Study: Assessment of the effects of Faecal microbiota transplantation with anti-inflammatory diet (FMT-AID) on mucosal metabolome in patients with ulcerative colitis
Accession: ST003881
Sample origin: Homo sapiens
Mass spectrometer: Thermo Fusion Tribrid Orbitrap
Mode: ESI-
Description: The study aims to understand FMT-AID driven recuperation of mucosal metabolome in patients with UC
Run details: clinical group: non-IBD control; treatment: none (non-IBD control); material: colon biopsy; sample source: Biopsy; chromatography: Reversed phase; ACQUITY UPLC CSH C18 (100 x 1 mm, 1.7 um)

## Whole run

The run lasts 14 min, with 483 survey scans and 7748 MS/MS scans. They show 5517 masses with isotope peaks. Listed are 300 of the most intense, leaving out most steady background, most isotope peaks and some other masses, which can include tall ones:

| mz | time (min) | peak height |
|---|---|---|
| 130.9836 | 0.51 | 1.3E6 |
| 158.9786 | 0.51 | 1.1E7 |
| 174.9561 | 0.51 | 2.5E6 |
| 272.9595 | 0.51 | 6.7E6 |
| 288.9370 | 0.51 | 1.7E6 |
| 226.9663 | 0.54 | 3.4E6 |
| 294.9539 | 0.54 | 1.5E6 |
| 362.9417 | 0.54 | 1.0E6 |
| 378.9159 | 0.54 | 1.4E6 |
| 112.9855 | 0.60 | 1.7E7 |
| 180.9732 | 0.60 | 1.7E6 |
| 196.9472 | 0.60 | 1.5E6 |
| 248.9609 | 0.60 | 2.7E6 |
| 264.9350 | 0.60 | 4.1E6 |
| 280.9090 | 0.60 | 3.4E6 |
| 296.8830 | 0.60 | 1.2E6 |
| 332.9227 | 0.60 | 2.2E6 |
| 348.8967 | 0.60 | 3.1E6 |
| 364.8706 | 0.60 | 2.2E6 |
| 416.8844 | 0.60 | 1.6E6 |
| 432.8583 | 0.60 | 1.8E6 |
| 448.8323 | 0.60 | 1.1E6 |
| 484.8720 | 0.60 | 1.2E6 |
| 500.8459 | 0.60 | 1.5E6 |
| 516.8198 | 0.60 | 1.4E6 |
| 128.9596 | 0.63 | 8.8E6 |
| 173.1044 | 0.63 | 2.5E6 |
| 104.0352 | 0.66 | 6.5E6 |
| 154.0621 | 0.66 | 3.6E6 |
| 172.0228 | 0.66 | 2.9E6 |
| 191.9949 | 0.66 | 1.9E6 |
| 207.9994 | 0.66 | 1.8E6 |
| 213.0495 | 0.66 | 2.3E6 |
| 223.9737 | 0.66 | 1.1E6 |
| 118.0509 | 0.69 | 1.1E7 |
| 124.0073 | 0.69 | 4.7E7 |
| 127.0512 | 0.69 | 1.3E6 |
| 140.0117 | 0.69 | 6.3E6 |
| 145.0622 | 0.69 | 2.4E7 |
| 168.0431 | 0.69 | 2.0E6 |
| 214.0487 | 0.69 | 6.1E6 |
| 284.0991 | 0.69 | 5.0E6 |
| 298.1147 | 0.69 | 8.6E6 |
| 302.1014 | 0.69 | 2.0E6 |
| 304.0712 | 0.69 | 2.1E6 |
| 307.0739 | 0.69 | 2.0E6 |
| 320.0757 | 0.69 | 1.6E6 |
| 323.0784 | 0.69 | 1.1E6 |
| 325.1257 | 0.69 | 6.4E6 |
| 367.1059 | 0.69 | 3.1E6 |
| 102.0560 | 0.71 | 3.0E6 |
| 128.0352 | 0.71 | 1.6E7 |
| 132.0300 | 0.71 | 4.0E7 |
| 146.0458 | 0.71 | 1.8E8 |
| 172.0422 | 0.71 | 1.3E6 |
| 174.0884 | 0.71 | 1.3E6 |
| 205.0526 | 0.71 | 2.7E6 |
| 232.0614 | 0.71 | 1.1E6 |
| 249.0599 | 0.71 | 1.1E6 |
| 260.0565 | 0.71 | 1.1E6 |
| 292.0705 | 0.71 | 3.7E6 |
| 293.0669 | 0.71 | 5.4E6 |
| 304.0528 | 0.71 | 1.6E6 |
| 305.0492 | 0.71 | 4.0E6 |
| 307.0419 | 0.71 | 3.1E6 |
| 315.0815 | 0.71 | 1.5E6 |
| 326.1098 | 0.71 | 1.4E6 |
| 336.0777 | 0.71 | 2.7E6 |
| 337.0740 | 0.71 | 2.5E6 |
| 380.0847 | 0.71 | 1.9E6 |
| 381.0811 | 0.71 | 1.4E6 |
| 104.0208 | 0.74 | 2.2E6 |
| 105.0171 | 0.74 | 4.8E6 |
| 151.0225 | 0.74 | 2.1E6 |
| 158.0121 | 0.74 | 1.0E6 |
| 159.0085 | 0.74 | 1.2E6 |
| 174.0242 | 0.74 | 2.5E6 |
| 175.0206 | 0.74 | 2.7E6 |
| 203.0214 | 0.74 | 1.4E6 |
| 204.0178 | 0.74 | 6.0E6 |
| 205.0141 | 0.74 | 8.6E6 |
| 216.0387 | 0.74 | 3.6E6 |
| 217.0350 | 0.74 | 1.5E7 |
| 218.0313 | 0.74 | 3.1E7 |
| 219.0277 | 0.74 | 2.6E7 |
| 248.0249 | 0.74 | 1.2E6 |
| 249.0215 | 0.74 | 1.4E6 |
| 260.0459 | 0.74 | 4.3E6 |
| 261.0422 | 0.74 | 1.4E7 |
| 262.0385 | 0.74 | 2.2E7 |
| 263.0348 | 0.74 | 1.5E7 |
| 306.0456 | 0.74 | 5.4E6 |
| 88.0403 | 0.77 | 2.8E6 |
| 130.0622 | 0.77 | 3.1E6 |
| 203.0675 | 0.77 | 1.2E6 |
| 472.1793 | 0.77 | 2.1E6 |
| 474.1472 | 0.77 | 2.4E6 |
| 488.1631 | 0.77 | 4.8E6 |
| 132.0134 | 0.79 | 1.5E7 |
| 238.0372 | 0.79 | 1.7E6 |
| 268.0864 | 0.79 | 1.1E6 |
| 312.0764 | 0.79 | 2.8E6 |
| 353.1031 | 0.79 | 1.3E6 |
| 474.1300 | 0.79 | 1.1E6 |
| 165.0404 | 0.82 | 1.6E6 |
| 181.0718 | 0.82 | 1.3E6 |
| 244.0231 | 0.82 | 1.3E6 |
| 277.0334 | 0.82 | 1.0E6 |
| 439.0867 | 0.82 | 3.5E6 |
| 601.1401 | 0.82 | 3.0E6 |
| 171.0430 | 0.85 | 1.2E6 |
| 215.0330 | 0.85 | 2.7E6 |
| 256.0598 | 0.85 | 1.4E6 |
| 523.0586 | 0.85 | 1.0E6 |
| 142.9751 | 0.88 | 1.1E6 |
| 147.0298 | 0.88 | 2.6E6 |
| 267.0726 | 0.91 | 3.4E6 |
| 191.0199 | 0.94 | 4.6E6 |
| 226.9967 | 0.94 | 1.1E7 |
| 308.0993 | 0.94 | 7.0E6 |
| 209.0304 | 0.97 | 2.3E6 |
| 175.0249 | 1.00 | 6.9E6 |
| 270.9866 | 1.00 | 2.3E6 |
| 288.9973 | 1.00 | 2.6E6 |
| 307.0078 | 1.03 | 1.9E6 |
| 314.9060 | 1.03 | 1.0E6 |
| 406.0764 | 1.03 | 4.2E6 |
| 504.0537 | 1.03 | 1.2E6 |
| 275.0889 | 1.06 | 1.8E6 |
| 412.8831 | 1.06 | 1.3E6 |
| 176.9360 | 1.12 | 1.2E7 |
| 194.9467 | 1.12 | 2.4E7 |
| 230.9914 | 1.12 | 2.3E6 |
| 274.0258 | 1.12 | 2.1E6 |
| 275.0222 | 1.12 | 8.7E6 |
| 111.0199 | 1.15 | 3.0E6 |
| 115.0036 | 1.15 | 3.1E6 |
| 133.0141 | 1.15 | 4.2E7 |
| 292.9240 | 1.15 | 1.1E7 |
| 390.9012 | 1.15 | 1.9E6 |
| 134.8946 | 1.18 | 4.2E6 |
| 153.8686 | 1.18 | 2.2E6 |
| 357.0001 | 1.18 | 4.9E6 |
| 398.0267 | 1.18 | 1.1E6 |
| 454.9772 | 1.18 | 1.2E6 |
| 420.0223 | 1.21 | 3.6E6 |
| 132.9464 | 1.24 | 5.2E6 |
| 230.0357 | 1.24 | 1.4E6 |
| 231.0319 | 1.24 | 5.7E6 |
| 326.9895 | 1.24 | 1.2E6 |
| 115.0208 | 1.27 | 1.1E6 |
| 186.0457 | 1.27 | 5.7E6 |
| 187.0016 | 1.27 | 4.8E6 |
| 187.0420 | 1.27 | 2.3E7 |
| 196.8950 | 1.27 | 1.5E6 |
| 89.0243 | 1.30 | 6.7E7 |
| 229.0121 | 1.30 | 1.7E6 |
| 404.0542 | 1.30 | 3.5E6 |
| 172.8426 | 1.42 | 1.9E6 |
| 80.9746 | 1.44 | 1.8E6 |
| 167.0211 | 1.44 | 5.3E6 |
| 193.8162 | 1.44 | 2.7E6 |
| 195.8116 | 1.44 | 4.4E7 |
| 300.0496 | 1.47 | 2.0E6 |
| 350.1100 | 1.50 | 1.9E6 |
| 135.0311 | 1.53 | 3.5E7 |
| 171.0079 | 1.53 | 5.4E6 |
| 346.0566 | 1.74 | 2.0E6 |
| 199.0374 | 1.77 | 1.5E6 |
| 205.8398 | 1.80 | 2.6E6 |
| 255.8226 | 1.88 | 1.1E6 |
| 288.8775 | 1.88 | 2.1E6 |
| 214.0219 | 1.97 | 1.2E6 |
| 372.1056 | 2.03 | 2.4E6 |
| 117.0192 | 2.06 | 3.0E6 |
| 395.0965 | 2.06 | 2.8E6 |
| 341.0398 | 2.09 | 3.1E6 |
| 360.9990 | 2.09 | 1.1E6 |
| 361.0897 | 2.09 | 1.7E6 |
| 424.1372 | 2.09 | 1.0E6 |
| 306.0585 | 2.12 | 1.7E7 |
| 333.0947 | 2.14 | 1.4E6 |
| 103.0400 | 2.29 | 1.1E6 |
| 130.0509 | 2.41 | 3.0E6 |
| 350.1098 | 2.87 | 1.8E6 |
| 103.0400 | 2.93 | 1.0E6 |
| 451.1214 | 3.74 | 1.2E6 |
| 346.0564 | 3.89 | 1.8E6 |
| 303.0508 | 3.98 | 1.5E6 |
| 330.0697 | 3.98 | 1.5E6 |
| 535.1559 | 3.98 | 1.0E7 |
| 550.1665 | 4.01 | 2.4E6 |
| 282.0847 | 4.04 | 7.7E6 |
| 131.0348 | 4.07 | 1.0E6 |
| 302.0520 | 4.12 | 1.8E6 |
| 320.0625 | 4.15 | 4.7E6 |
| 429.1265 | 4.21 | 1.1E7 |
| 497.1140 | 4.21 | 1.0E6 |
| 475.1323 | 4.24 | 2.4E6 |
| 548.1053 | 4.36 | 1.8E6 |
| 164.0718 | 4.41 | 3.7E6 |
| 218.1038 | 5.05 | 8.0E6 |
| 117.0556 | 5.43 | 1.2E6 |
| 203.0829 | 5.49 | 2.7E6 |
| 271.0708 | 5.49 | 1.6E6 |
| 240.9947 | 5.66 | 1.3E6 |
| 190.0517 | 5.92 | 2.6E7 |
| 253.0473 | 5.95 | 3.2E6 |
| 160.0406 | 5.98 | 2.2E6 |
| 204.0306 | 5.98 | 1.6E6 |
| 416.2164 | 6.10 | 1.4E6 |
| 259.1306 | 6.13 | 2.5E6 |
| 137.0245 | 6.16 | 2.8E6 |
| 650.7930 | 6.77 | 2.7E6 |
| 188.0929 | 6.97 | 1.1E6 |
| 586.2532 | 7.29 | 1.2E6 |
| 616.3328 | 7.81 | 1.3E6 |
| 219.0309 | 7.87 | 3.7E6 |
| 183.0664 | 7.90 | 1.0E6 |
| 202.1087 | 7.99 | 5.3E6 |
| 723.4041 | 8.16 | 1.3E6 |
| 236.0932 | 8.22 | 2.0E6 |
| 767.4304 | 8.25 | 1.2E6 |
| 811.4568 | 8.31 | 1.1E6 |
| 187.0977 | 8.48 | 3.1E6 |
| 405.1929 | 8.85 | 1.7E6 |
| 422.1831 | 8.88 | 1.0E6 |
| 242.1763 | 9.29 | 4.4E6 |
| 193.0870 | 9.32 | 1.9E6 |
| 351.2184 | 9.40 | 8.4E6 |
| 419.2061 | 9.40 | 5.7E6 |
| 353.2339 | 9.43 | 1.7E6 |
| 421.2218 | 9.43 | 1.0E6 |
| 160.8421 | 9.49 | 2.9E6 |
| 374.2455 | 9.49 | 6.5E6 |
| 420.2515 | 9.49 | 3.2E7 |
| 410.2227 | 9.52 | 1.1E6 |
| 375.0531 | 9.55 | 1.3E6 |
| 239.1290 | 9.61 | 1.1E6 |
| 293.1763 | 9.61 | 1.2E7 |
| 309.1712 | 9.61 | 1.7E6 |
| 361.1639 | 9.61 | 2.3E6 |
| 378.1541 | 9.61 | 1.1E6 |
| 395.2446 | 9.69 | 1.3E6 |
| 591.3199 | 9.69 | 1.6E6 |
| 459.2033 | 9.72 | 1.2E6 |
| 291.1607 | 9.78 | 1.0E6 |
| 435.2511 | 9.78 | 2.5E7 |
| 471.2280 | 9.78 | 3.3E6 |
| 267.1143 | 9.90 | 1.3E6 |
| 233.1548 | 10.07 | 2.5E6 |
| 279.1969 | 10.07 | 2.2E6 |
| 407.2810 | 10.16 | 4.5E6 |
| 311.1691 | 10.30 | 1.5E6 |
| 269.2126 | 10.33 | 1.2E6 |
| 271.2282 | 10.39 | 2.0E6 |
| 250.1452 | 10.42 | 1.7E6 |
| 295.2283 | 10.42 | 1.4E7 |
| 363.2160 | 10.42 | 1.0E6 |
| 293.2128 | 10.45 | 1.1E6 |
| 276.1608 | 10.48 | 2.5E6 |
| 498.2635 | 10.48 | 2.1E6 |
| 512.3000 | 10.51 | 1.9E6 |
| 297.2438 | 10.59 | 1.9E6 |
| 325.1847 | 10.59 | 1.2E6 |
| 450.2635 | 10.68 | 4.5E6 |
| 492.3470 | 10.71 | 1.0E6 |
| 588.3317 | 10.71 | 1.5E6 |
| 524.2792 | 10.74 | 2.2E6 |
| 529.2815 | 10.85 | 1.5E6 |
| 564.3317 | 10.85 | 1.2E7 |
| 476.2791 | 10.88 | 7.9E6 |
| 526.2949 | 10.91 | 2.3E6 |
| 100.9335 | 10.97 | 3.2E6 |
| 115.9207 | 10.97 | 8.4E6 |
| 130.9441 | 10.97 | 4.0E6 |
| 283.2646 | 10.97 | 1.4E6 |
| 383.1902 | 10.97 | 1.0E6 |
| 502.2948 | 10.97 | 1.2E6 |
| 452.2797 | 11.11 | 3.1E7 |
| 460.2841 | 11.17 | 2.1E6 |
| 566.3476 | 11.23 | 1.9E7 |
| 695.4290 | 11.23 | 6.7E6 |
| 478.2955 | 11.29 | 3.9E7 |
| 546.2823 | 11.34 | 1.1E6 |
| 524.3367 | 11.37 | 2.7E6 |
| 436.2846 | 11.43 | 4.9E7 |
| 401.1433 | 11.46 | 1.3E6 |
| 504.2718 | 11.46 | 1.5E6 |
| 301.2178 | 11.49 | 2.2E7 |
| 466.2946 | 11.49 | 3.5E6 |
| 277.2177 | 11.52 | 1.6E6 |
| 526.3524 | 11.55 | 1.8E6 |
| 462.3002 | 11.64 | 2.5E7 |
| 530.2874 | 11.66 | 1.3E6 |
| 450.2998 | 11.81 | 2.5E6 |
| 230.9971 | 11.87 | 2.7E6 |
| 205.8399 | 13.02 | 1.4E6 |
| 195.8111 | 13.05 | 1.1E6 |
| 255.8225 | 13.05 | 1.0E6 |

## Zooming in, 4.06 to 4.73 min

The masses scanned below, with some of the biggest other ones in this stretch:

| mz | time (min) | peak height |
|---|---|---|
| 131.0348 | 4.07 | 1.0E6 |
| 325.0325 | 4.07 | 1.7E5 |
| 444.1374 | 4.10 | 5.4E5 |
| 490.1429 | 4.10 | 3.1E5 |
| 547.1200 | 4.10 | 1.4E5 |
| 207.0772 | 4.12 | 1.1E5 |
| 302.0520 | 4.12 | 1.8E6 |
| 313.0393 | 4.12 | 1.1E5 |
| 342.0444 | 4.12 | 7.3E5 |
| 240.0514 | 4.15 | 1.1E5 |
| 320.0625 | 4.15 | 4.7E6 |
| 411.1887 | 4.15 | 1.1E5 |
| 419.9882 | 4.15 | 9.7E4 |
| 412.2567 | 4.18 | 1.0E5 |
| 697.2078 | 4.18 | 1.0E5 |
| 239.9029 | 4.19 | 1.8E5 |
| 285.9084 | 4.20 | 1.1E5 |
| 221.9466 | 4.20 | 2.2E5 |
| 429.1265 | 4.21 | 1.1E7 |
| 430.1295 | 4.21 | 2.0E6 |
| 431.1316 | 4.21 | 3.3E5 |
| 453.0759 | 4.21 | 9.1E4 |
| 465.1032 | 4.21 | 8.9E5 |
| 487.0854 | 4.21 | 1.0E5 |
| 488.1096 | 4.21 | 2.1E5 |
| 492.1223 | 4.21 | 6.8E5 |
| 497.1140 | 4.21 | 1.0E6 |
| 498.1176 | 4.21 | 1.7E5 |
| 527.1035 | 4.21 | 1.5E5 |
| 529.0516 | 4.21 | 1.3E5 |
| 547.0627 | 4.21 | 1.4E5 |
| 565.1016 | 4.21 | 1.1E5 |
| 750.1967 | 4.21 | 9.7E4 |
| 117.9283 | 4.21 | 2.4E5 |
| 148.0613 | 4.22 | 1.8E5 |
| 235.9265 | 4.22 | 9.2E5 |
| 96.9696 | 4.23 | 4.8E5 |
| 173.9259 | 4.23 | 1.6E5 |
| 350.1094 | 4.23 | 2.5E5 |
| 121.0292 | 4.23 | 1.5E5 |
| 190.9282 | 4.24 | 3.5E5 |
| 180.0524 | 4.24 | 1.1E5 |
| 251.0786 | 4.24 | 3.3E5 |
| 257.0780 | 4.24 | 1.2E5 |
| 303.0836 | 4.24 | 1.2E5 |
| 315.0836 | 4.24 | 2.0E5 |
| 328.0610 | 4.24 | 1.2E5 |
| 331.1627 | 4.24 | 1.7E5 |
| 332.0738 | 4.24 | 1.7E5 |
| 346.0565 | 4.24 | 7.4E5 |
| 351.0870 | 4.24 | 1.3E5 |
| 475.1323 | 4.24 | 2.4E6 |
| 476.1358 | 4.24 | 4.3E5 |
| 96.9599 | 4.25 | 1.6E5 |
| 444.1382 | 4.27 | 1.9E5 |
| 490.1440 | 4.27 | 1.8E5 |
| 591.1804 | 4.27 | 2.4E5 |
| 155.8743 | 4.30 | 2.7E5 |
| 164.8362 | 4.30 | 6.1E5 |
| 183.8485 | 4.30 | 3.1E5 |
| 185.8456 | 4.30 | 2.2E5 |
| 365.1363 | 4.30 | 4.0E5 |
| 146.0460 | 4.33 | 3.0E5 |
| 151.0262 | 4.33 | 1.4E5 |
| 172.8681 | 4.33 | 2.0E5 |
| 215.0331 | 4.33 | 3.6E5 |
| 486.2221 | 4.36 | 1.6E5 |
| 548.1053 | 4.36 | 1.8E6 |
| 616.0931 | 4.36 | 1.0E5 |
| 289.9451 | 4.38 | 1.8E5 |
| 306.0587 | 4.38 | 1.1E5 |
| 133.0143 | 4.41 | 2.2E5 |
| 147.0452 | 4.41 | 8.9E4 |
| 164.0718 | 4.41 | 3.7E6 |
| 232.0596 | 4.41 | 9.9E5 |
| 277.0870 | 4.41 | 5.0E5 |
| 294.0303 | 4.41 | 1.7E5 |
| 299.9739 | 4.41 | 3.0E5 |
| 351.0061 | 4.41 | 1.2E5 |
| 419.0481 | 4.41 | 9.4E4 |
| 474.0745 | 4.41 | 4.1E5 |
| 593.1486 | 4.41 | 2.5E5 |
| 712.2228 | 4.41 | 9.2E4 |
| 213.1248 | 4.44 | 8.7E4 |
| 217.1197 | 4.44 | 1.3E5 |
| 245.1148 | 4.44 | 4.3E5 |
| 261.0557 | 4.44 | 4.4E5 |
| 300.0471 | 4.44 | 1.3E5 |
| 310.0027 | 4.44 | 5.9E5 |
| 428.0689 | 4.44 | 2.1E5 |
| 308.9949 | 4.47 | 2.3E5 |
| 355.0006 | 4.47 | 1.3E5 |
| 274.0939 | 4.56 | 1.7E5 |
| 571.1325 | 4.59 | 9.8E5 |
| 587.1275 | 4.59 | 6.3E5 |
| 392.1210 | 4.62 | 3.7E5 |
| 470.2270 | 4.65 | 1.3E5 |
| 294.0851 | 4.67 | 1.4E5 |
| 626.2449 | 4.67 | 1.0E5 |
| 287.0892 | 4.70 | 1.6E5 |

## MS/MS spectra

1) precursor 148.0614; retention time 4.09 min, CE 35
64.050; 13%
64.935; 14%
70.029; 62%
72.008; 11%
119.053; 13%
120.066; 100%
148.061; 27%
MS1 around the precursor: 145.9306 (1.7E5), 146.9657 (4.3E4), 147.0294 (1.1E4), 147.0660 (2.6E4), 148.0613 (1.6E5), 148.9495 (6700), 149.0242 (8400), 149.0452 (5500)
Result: Mass differences fit CO to 120.066. The ion is C5H10NO4-. This scan alone may not settle the call. Confidence 0.93.

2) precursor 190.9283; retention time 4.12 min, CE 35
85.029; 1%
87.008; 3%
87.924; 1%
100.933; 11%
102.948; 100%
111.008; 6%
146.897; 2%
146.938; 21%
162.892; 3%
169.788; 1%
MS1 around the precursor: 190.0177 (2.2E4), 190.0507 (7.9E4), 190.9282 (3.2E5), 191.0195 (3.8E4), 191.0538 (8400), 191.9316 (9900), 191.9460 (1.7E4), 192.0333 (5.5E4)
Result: Likely inorganic or metal-containing ion. Confidence 0.80.

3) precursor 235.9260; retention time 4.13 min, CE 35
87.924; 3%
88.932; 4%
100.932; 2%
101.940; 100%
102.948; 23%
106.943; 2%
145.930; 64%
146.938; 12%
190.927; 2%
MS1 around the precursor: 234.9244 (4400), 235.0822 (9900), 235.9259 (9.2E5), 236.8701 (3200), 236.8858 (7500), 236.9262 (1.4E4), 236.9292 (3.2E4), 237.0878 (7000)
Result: Likely inorganic or metal-containing ion. Confidence 0.80.

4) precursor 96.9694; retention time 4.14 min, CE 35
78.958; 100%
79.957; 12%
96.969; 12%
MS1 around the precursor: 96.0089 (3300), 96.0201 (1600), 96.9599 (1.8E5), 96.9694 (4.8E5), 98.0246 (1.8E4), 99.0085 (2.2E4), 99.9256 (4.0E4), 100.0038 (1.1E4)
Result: Mass differences fit H2O to 78.958. Ion formula probably H2O4P-. May be an in-source fragment. Confidence 0.90.

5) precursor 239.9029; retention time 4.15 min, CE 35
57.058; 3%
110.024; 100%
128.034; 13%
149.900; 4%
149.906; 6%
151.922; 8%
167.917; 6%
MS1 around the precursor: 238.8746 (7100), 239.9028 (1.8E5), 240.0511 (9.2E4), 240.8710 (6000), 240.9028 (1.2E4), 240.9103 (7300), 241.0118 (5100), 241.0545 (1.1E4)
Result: No annotation.

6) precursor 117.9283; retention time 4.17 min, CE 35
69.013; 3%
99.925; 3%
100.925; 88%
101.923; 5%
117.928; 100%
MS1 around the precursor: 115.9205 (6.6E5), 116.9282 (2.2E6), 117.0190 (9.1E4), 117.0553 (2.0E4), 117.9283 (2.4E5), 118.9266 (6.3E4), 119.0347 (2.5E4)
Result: Likely inorganic or metal-containing ion. This scan alone may not settle the call. Confidence 0.78.

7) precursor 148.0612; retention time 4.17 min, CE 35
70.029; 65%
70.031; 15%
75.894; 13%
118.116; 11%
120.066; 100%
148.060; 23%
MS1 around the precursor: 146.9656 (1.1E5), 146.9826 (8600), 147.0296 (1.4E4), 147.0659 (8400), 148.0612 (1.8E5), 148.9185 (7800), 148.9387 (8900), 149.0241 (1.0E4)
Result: Mass differences fit CO to 120.066. The ion is C5H10NO4-. This scan alone may not settle the call. Confidence 0.90.

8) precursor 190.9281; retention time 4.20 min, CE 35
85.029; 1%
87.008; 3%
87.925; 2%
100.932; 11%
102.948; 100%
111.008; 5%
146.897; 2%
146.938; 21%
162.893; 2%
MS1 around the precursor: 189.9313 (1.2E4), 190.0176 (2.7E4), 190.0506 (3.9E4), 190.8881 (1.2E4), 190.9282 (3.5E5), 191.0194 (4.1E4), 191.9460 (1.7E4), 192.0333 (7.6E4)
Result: Likely inorganic or metal-containing ion. Confidence 0.80.

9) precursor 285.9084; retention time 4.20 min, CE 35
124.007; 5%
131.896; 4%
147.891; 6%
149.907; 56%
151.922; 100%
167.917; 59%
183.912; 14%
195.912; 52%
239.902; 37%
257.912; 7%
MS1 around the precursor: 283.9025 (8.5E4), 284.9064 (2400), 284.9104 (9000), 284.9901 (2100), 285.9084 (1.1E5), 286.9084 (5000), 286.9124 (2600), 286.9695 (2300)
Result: Likely inorganic or metal-containing ion. Confidence 0.80.

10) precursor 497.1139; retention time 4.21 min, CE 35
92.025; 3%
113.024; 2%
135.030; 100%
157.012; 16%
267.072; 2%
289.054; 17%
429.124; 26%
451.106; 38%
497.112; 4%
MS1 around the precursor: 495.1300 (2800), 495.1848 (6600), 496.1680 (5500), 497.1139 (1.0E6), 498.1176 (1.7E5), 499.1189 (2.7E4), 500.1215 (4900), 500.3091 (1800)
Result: The ion is C17H22N4NaO12-. This ion alone may not settle the call. Confidence 0.97.

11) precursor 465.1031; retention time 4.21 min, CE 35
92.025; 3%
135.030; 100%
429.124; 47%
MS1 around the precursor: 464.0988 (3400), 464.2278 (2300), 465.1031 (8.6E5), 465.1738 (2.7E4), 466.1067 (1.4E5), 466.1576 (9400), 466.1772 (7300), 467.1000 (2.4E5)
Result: Ion C16H22ClN4O10-, likely [M+Cl]- of C16H22N4O10; structure open. Confidence 0.92. Class: Purine nucleosides. This ion alone may not settle the call.

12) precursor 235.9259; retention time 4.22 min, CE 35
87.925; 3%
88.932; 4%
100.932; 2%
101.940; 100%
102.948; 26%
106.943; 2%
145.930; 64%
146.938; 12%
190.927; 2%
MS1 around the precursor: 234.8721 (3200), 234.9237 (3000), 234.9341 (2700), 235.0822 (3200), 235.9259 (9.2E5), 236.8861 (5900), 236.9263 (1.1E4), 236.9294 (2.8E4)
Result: Likely inorganic or metal-containing ion. Confidence 0.80.

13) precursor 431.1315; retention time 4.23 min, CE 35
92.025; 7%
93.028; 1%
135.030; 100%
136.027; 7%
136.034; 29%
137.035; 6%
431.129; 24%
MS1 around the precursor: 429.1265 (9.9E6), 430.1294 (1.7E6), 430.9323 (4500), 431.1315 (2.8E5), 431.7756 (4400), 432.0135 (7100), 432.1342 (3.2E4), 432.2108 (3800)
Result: No confident match or formula.

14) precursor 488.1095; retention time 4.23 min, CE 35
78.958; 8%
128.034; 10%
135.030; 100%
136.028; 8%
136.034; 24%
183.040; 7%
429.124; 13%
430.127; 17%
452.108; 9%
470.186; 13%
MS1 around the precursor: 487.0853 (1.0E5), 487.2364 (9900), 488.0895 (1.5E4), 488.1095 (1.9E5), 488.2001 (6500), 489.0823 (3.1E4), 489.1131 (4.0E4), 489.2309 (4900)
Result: No annotation.

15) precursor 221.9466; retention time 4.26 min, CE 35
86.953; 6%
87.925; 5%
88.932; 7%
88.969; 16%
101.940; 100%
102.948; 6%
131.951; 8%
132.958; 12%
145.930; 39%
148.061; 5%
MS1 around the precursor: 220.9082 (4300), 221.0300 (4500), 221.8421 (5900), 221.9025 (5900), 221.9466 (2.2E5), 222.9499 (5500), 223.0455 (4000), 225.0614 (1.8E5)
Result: Likely inorganic or metal-containing ion. Confidence 0.80.

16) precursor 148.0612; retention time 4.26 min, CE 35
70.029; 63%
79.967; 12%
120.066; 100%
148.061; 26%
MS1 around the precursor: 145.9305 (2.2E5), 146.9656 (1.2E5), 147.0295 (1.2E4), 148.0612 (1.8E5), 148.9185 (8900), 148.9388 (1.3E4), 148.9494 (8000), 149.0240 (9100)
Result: Mass differences fit CO to 120.066. Ion C5H10NO4-, likely [M-H]- of C5H11NO4; structure open. This scan alone may not settle the call. Confidence 0.90.
Candidates for C5H11NO4 [M-H]-, with the chance of each:
  N-[1,3-dihydroxy-2-(hydroxymethyl)propan-2-yl]formamide, O=CNC(CO)(CO)CO (44%)
  N-(2,3,4-trihydroxybutyl)formamide, O=CNCC(O)C(O)CO (4%)
  N-(1,3,4-trihydroxybutan-2-yl)formamide, O=CNC(CO)C(O)CO (3%)
  other (49%)

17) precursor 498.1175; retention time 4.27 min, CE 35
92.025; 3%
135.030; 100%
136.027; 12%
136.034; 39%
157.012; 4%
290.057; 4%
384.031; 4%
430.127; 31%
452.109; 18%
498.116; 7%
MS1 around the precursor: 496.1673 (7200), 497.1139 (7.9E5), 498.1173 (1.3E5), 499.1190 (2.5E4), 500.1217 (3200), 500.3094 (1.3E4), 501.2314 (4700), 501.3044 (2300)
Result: Mass differences fit CH2O2 to 452.109.

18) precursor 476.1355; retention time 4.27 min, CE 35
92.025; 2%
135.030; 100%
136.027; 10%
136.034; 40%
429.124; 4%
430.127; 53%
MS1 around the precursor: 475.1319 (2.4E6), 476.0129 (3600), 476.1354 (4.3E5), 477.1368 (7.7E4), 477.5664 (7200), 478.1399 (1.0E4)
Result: Mass differences fit CH2O2 to 430.127. The ion is C17H23N4O12-. Confidence 0.97. Class: Purine nucleosides. What was isolated is the M+1 isotope of that ion.

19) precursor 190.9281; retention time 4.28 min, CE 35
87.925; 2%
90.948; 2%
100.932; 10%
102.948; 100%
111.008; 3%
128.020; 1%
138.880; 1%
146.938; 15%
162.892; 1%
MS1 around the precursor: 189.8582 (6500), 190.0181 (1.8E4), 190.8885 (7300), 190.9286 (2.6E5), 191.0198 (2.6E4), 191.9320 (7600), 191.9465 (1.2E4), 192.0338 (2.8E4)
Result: Likely inorganic or metal-containing ion. Confidence 0.80.

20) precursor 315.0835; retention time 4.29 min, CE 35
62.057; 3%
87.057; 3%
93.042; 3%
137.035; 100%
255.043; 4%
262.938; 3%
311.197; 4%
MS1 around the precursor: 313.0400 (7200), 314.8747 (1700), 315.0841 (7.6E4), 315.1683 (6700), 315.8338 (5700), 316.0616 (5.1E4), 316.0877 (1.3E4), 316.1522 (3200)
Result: Ion formula probably C12H15N2O8-. Confidence 0.65.

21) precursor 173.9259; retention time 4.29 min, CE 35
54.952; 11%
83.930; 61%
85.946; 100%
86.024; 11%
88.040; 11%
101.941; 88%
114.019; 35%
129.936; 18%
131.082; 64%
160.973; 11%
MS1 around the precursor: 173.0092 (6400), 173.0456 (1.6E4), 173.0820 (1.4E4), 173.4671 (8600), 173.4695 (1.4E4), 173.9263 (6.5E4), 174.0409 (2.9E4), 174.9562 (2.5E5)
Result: Likely inorganic or metal-containing ion. Confidence 0.80.

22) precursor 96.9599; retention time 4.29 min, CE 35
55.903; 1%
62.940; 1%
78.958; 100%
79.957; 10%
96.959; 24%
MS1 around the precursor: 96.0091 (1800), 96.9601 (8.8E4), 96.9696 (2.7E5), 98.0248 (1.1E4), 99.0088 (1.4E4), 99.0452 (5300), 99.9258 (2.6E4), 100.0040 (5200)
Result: Likely inorganic or metal-containing ion. Confidence 0.65. The spectrum may be mixed.

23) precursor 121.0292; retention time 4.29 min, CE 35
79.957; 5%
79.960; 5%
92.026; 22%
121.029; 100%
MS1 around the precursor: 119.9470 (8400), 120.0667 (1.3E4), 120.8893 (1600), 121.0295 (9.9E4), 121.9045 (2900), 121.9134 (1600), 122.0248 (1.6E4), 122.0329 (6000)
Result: Ion formula probably C7H5O2-. Confidence 0.51.
Candidates for C7H6O2 [M-H]-, with the chance of each:
  4-hydroxybenzaldehyde, O=Cc1ccc(O)cc1 (27%)
  other (73%)

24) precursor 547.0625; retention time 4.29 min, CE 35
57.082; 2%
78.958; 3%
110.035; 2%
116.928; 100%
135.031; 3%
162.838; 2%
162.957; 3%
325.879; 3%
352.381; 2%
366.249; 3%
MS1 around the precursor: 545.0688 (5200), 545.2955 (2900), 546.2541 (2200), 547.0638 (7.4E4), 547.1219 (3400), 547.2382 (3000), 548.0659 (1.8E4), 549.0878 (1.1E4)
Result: Likely inorganic or metal-containing ion. Confidence 0.65.

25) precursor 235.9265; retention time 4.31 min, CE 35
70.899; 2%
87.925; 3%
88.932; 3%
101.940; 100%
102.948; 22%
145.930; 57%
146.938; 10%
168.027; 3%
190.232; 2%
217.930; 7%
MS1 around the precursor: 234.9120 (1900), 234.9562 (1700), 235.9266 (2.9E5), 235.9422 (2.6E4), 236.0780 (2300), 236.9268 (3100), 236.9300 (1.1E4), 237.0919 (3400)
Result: Likely inorganic or metal-containing ion. Confidence 0.80.

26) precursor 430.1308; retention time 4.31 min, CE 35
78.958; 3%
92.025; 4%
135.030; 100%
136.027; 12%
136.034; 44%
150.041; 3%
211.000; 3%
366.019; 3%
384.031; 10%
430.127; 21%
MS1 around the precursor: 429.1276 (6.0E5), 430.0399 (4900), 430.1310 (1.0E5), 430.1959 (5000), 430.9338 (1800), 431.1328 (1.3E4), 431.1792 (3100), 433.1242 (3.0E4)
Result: Ion C16H21N4O10-, likely [M-H]- of C16H22N4O10; structure open. What was isolated is the M+1 isotope of that ion. Confidence 0.92.

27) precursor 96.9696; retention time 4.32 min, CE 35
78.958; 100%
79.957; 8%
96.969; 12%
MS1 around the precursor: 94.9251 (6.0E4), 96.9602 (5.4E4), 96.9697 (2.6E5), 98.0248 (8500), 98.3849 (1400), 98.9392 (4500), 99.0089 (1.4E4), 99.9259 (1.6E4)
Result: The ion is H2O4P-. May be an in-source fragment. Confidence 0.91.

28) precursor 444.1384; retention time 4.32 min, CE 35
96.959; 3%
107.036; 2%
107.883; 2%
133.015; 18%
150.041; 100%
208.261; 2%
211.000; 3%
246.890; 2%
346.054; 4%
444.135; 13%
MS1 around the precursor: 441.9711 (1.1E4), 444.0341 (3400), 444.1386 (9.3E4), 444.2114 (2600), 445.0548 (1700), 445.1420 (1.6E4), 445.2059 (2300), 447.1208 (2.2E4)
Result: Ion C16H22N5O10-, likely [M-H]- of C16H23N5O10; structure open. Confidence 0.98.

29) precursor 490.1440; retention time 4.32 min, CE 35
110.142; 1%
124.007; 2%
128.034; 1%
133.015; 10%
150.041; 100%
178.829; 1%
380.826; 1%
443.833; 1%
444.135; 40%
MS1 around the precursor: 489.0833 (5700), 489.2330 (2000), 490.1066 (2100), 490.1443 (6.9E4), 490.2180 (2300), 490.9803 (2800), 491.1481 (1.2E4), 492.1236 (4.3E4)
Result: Elutes with scan 28, and together they fit one molecule, C16H23N5O10, as [M-H]- there and [M+HCOO]- here. So this ion is probably C17H24N5O12-.

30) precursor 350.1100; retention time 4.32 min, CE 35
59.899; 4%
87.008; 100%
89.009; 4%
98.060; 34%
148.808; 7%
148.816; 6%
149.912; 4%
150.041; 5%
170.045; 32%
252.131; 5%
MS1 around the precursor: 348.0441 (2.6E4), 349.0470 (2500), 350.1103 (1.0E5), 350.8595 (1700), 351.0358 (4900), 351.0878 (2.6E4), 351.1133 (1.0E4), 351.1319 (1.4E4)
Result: Ion C13H20NO10-, likely [M-H]- of C13H21NO10; structure open. Confidence 0.94.
Candidates for C13H21NO10 [M-H]-, with the chance of each:
  N-Acetyl-9-O-acetylneuraminic acid, CC(=O)NC1C(O)CC(O)(C(=O)O)OC1C(O)C(O)COC(C)=O (47%)
  7-O-Acetyl-N-acetylneuraminic acid, CC(=O)NC1C(O)CC(O)(C(=O)O)OC1C(OC(C)=O)C(O)CO (10%)
  CC(=O)NC(C(O)CC(=O)C(=O)O)C(O)C(O)C(O)COC(C)=O (5%)
  CC(=O)NC1C(O)CC(O)(C(=O)O)OC1C(O)C(CO)OC(C)=O (4%)
  CC(=O)NC1C(OC(C)=O)CC(O)(C(=O)O)OC1C(O)C(O)CO (3%)
  other (31%)

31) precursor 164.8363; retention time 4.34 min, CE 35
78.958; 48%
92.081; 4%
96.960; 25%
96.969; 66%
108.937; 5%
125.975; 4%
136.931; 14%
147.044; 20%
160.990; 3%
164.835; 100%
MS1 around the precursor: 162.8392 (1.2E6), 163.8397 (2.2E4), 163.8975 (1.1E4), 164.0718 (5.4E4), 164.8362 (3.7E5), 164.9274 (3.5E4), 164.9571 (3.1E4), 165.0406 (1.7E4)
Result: Likely inorganic or metal-containing ion. Confidence 0.80.

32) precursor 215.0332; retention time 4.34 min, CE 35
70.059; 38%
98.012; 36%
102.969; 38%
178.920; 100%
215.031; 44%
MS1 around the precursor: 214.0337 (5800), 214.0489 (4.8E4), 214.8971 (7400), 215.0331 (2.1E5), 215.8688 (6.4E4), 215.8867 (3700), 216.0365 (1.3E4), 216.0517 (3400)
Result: Ion formula probably C5H12O7P-. Some main peaks are unassigned, so the spectrum may be mixed.

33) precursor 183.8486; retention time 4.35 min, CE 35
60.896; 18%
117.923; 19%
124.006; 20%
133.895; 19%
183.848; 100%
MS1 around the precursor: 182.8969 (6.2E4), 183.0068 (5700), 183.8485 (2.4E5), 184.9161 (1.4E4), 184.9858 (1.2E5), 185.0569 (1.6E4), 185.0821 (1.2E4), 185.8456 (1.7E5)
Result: Likely inorganic or metal-containing ion. Confidence 0.65.

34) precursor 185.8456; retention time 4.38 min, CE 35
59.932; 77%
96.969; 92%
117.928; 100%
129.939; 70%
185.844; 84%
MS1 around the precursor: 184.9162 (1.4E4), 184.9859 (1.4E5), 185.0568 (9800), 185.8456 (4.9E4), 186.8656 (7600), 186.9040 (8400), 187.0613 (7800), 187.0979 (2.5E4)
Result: Likely inorganic or metal-containing ion. Confidence 0.65.

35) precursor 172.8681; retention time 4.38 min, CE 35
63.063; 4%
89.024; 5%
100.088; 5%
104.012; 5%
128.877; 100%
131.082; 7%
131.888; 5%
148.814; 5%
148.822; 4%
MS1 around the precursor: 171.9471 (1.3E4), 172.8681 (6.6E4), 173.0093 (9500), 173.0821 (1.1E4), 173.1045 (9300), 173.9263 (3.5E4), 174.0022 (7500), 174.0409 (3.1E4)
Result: Mass differences fit CO2 to 128.877.

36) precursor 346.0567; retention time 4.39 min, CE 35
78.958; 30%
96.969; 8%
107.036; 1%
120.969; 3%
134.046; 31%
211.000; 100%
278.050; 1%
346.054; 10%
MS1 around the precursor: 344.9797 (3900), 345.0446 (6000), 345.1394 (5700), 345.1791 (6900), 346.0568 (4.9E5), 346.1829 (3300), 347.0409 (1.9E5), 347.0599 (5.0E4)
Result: The ion is C10H13N5O7P-. Confidence 1.00.

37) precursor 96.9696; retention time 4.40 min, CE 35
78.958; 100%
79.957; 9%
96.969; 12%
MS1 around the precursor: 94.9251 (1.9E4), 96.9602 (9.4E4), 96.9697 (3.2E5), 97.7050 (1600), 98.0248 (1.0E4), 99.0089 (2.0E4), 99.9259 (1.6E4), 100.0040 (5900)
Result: The ion is H2O4P-. May be an in-source fragment. Confidence 0.93.

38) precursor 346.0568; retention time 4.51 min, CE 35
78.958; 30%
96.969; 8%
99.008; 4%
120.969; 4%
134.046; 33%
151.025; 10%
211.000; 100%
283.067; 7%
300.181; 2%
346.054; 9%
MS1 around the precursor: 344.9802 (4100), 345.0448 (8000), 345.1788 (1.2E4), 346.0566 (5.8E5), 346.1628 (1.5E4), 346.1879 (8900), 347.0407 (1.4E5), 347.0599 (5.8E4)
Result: The ion is C10H13N5O7P-. Confidence 1.00. Class: Purine nucleotides.

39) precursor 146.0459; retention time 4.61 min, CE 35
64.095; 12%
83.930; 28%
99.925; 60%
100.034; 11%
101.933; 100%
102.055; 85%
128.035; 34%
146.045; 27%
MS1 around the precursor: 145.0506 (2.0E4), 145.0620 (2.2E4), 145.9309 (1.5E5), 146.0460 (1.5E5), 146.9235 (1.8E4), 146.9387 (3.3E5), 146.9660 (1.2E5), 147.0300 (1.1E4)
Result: Mass differences fit H2O to 128.035, CO2 to 102.055. The ion is C5H8NO4-. This scan alone may not settle the call. Some main peaks are unassigned, so the spectrum may be mixed. The spectrum may be mixed.

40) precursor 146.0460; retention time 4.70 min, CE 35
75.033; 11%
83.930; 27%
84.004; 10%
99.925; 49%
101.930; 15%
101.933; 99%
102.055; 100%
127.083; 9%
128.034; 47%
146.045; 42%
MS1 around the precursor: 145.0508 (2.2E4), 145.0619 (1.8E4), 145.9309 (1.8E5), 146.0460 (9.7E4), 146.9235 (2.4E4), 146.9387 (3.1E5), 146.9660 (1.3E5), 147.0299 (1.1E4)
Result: Mass differences fit H2O to 128.034, CO2 to 102.055. Tentatively glutamic acid, NC(CCC(=O)O)C(=O)O (C5H9NO4, [M-H]-). Some main peaks are unassigned, so the spectrum may be mixed. The spectrum may be mixed.

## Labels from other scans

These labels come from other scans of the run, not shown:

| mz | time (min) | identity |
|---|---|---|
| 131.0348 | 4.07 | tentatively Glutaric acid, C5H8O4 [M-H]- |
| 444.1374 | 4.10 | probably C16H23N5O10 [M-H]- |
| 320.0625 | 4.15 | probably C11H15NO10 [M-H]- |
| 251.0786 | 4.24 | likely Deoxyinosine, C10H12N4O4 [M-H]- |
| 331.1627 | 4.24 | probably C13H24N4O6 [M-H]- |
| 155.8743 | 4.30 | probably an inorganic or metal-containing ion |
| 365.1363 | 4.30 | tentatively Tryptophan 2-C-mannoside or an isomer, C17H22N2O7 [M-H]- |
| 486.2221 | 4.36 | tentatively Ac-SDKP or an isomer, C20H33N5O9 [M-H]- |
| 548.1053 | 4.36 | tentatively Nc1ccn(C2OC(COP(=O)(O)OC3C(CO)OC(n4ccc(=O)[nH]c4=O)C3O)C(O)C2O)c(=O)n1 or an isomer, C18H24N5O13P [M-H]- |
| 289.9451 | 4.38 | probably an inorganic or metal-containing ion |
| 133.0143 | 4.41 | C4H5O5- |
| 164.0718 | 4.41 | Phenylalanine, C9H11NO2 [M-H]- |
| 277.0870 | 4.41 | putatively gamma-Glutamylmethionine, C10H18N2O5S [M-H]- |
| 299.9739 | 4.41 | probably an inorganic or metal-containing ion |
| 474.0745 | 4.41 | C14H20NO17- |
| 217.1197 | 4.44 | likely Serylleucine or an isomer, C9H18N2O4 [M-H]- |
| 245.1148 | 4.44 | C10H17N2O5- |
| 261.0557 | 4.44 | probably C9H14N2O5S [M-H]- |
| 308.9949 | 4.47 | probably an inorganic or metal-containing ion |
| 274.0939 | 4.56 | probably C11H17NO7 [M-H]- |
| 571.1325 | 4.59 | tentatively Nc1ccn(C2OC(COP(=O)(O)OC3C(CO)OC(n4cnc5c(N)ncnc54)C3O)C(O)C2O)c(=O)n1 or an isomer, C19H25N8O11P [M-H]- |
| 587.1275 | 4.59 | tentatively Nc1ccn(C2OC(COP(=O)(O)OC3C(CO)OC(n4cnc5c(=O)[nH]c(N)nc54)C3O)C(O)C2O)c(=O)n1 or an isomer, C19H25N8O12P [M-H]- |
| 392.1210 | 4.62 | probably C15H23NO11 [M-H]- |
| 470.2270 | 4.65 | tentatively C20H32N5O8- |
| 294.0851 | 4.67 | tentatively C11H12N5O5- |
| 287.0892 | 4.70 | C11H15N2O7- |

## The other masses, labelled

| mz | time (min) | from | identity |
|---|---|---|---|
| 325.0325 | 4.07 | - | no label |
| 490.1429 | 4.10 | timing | probably [M+HCOO]- of the molecule that gives 444.1374 (C16H23N5O10) |
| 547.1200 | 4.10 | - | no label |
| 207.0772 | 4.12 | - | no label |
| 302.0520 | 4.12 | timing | probably [M-H-H2O]- of the molecule that gives 320.0625 (C11H15NO10) |
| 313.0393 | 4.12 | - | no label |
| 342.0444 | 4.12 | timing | probably [M+Na-2H]- of the molecule that gives 320.0625 (C11H15NO10) |
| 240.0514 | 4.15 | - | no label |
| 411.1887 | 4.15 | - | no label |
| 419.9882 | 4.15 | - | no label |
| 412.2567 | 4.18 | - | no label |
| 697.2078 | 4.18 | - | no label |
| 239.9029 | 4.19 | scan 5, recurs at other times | no label (perhaps background, or a peak's tail) |
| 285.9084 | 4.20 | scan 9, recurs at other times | probably an inorganic or metal-containing ion (perhaps background, or a peak's tail) |
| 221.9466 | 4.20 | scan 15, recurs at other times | probably an inorganic or metal-containing ion (perhaps background, or a peak's tail) |
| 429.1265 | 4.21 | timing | probably [M-H]- of the molecule that gives 465.1032 (C16H22N4O10) |
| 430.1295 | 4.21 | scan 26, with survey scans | probably an isotope peak of 429.1265 |
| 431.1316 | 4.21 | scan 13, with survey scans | probably an isotope peak of 429.1265 |
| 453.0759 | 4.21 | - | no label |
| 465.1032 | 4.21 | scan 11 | probably C16H22N4O10 [M+Cl]- |
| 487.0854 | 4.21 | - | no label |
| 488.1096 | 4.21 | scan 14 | no label |
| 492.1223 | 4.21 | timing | probably [M+NO3]- of the molecule that gives 465.1032 (C16H22N4O10) |
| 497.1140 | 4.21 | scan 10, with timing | probably [M-H+HCOONa]- of the molecule that gives 465.1032 (C16H22N4O10) |
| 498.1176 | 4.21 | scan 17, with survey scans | probably an isotope peak of 497.1140 |
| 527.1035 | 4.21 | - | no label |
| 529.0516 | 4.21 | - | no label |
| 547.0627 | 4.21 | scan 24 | probably an inorganic or metal-containing ion |
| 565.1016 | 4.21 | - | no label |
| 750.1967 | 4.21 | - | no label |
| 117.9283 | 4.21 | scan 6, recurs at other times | probably an inorganic or metal-containing ion (perhaps background, or a peak's tail) |
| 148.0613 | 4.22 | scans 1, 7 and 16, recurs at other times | probably C5H11NO4 [M-H]- (perhaps background, or a peak's tail) |
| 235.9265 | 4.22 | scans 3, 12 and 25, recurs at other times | probably an inorganic or metal-containing ion (perhaps background, or a peak's tail) |
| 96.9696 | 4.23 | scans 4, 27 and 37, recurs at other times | tentatively H2O4P- (perhaps background, or a peak's tail) |
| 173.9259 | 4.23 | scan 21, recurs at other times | probably an inorganic or metal-containing ion (perhaps background, or a peak's tail) |
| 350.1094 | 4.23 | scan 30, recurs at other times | probably C13H21NO10 [M-H]- (perhaps background, or a peak's tail) |
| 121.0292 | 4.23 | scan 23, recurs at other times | tentatively C7H5O2- (perhaps background, or a peak's tail) |
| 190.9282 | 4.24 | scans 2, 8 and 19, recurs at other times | probably an inorganic or metal-containing ion (perhaps background, or a peak's tail) |
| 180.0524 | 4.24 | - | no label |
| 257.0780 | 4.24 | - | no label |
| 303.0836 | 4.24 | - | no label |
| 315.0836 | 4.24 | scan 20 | tentatively C12H15N2O8- |
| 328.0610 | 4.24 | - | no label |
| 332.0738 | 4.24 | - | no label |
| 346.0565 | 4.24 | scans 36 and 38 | C10H13N5O7P- |
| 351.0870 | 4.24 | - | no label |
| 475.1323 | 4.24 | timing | probably [M+HCOO]- of the molecule that gives 465.1032 (C16H22N4O10) |
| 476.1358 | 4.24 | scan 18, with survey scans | probably an isotope peak of 475.1323 |
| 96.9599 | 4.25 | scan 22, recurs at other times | probably an inorganic or metal-containing ion (perhaps background, or a peak's tail) |
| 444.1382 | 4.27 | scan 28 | probably C16H23N5O10 [M-H]- |
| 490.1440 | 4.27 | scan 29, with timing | probably [M+HCOO]- of the molecule that gives 444.1382 (C16H23N5O10) |
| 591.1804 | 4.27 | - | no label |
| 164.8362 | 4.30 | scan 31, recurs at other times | probably an inorganic or metal-containing ion (perhaps background, or a peak's tail) |
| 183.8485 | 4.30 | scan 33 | probably an inorganic or metal-containing ion |
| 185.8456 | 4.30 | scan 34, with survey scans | probably an isotope peak of 183.8485 |
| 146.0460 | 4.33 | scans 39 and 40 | tentatively glutamic acid, C5H9NO4 [M-H]- (the spectrum may be mixed) |
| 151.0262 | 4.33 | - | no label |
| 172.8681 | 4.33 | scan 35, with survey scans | probably an isotope peak of 170.8710 |
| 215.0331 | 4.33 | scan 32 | tentatively C5H12O7P- (the spectrum may be mixed) |
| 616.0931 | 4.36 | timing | probably [M-H+HCOONa]- of the molecule that gives 548.1053 (C18H24N5O13P) |
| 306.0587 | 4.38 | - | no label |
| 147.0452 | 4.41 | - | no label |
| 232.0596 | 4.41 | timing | probably [M-H+HCOONa]- of the molecule that gives 164.0718 (Phenylalanine) |
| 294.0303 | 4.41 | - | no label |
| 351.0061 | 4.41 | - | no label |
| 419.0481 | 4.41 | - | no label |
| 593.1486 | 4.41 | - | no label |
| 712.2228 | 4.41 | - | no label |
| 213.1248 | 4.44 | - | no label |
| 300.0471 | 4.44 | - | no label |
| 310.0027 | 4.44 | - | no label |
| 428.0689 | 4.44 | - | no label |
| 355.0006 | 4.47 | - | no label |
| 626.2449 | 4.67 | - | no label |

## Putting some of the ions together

- At 4.10 min, 2 masses probably come from one molecule, C16H23N5O10: 444.1374 [M-H]- and 490.1429 [M+HCOO]-.
- At 4.15 min, 3 masses probably come from one molecule, C11H15NO10: 320.0625 [M-H]-, 342.0444 [M+Na-2H]- and 302.0520 [M-H-H2O]-.
- At 4.21 min, 5 masses probably come from one molecule, C16H22N4O10: 465.1032 [M+Cl]-, 429.1265 [M-H]-, 475.1323 [M+HCOO]-, 492.1223 [M+NO3]- and 497.1140 [M-H+HCOONa]-.
- At 4.27 min, 2 masses probably come from one molecule, C16H23N5O10: 444.1382 [M-H]- and 490.1440 [M+HCOO]-.
- At 4.36 min, 2 masses probably come from one molecule, tentatively Nc1ccn(C2OC(COP(=O)(O)OC3C(CO)OC(n4ccc(=O)[nH]c4=O)C3O)C(O)C2O)c(=O)n1 or an isomer (C18H24N5O13P): 548.1053 [M-H]- and 616.0931 [M-H+HCOONa]-.
- At 4.41 min, 2 masses probably come from one molecule, Phenylalanine (C9H11NO2): 164.0718 [M-H]- and 232.0596 [M-H+HCOONa]-.